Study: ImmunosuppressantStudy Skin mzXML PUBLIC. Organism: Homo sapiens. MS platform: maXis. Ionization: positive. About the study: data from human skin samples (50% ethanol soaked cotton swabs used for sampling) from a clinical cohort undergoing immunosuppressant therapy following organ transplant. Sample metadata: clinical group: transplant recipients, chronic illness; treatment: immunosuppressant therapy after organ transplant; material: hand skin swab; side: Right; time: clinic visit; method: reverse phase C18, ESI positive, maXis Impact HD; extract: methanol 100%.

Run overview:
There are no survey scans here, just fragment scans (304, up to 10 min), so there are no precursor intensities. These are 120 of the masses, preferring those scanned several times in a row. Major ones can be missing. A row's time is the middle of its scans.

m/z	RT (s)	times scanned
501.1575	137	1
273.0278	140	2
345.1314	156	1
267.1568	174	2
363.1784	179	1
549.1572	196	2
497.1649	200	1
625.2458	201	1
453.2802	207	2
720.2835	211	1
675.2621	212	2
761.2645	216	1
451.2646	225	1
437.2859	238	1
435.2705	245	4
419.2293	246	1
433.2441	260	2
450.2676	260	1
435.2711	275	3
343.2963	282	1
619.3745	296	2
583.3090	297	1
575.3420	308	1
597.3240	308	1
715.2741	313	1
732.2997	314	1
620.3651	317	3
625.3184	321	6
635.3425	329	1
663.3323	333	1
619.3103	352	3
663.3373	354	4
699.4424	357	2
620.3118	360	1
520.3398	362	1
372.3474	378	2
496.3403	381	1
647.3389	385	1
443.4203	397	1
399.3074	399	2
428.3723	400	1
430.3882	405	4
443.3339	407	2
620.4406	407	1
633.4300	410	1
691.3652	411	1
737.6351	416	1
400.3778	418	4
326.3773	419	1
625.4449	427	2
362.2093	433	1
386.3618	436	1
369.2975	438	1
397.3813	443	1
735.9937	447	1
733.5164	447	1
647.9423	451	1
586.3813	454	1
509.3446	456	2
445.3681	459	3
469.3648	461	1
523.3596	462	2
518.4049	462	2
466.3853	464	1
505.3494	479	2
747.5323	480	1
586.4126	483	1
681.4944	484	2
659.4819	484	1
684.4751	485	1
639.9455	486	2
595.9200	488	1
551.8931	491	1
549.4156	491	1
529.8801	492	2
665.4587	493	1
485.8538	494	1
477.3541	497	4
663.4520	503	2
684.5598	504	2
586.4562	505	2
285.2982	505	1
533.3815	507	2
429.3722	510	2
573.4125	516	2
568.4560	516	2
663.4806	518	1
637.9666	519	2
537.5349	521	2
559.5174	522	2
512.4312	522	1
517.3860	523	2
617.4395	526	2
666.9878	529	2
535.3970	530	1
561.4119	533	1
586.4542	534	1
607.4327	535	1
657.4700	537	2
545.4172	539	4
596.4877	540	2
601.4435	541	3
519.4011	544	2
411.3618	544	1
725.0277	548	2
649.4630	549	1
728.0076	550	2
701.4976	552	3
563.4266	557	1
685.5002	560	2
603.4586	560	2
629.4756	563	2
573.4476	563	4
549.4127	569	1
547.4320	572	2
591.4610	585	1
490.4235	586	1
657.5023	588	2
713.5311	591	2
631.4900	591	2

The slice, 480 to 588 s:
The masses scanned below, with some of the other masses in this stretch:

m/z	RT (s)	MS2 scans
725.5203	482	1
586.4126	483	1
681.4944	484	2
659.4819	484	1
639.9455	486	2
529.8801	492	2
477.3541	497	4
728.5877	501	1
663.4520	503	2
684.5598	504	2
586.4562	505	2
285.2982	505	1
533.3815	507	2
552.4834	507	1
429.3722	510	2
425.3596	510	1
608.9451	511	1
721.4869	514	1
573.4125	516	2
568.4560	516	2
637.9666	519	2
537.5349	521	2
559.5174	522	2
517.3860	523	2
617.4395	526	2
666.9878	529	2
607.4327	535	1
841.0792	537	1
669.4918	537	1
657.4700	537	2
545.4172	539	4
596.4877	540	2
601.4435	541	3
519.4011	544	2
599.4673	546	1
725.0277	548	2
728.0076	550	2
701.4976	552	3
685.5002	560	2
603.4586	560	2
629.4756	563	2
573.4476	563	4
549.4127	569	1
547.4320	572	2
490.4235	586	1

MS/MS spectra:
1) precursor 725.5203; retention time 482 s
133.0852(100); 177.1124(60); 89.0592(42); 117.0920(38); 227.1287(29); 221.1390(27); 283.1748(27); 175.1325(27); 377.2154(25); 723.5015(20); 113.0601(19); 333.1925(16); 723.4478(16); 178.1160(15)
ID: Small ions: 117.0920 C6H13O2+, 113.0601 C6H9O2+, 89.0592 C4H9O2+.

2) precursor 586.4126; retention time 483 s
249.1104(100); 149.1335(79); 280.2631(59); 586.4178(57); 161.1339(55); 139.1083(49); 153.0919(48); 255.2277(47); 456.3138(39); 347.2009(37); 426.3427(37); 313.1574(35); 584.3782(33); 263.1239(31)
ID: Small ions: 153.0919 C9H13O2+, 149.1335 C11H17+.

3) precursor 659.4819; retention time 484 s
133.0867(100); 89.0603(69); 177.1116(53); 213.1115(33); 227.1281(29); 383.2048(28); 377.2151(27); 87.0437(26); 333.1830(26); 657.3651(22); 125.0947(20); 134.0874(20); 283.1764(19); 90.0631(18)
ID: Small ions: 133.0867 C6H13O3+, 89.0603 C4H9O2+, 87.0437 C4H7O2+.

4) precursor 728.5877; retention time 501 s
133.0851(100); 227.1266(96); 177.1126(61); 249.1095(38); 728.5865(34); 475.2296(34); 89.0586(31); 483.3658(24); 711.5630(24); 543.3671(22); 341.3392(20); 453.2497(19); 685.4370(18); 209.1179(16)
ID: Precursor loses NH3 to 711.5630. Fragment formulas: 711.5630 C38H79O11+, 227.1266 C12H19O4+, 209.1179 C12H17O3+. Tentatively CCCCCCCCCCCCCCCCCCOCCOCCOCCOCCOCCOCCOCCOCCOCCOCCO or a related isomer (C38H78O11, [M+NH4]+). Likely class: Organooxygen compounds.
Structure candidates for C38H78O11 [M+NH4]+, most likely first:
  26% CCCCCCCCCCCCCCCCCCOCCOCCOCCOCCOCCOCCOCCOCCOCCOCCO
  74% none of these

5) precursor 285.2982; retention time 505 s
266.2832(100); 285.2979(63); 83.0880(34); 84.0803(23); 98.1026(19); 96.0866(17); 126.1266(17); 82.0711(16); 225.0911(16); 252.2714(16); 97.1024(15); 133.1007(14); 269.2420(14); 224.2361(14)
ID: Small ions: 84.0803 C5H10N+.

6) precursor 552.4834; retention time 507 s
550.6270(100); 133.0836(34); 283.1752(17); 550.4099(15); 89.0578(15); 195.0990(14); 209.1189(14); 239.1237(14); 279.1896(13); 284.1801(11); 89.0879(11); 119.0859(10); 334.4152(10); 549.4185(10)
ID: Composition C30H66NO7+; not identified further. A better scan would help confirm this. Some main peaks are unassigned, so the spectrum may be mixed.

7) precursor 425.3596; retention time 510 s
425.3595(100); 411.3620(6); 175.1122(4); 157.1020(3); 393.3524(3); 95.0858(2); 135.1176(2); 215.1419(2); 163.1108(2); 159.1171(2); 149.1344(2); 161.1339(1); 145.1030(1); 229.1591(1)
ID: Tentative composition C24H50NaO4+. This ion alone may not settle the call.

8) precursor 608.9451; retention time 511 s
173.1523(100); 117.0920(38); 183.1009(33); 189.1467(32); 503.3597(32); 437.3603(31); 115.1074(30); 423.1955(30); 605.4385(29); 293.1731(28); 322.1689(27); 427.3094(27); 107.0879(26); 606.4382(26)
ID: Small ions: 117.0920 C6H13O2+.

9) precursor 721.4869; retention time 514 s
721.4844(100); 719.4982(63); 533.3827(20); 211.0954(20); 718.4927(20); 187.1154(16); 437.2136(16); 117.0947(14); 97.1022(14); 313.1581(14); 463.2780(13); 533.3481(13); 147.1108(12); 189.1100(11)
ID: Small ions: 97.1022 C7H13+.

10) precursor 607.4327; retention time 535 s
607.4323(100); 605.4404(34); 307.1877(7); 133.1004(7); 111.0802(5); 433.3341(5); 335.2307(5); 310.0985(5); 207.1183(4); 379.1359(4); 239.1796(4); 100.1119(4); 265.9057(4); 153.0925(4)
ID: Tentative composition C37H60NaO5+. This ion alone may not settle the call.

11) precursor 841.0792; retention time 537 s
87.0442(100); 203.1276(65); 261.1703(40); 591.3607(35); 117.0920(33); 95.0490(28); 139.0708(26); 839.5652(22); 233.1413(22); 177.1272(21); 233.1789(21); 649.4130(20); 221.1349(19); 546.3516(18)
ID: Small ions: 117.0920 C6H13O2+, 87.0442 C4H7O2+.

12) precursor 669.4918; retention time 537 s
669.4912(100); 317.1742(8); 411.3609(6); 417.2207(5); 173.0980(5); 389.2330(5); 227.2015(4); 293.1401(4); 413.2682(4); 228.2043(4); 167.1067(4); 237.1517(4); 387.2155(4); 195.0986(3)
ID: Tentative composition C36H70NaO9+. This ion alone may not settle the call.

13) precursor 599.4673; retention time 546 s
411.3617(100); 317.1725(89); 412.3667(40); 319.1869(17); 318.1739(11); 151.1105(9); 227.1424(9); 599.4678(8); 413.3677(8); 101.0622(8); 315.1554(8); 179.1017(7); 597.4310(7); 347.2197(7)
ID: Tentative composition C38H63O5+. A better scan would help confirm this.

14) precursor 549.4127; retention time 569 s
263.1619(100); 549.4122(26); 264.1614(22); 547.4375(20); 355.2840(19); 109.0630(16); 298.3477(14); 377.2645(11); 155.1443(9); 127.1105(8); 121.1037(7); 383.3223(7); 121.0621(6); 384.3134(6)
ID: Tentative composition C31H58NaO6+.

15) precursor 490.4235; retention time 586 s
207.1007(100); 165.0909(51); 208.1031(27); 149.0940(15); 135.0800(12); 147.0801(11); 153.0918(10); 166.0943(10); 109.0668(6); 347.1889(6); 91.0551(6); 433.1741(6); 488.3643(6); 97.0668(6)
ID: Tentative composition C31H56NO3+. A better scan would help confirm this.
Structure candidates for C31H52O3 [M+NH4]+, most likely first:
  27% alpha-TOCHOPHERYL ACETATE, CC(=O)Oc1c(C)c(C)c2c(c1C)CCC(C)(CCCC(C)CCCC(C)CCCC(C)C)O2
  73% none of these

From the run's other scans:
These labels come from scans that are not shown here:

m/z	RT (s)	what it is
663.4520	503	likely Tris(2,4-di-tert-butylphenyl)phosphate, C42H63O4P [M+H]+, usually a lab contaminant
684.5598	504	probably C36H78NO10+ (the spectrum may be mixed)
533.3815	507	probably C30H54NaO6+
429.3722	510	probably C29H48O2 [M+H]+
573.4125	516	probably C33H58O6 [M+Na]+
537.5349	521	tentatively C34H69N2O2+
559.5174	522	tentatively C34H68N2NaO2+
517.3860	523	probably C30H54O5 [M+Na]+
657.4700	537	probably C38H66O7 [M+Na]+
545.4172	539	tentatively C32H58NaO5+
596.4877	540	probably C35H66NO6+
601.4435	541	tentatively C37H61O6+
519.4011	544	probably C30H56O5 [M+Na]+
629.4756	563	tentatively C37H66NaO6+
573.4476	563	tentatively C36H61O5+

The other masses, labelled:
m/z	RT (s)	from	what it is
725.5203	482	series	probably an ethoxylated polymer, in a series 44.026 Da apart in neutral mass
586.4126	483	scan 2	unknown
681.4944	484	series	probably an ethoxylated polymer, in a series 44.026 Da apart in neutral mass
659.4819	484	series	probably an ethoxylated polymer, in a series 44.026 Da apart in neutral mass
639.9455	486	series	probably an ethoxylated polymer, in a series 44.026 Da apart in neutral mass
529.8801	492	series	probably an ethoxylated polymer, in a series 44.026 Da apart in neutral mass
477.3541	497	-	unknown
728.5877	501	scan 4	tentatively CCCCCCCCCCCCCCCCCCOCCOCCOCCOCCOCCOCCOCCOCCOCCOCCO or an isomer, C38H78O11 [M+NH4]+, usually a lab contaminant
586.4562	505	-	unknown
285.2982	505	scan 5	unknown
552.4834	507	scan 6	probably C30H66NO7+ (the spectrum may be mixed)
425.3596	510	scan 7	tentatively C24H50NaO4+
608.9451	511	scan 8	unknown
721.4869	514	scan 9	unknown
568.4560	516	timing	probably [M+NH4]+ of the molecule that gives 573.4125 (C33H58O6)
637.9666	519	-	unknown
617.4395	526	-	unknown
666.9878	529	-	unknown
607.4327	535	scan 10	tentatively C37H60NaO5+
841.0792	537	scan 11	unknown
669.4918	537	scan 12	tentatively C36H70NaO9+
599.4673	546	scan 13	tentatively C38H63O5+
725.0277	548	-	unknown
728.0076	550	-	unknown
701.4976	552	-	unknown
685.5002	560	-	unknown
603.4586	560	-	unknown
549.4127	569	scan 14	tentatively C31H58NaO6+
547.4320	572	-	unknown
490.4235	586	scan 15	tentatively C31H56NO3+

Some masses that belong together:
- At 516 s, 2 masses probably come from one molecule, C33H58O6: 573.4125 [M+Na]+ and 568.4560 [M+NH4]+.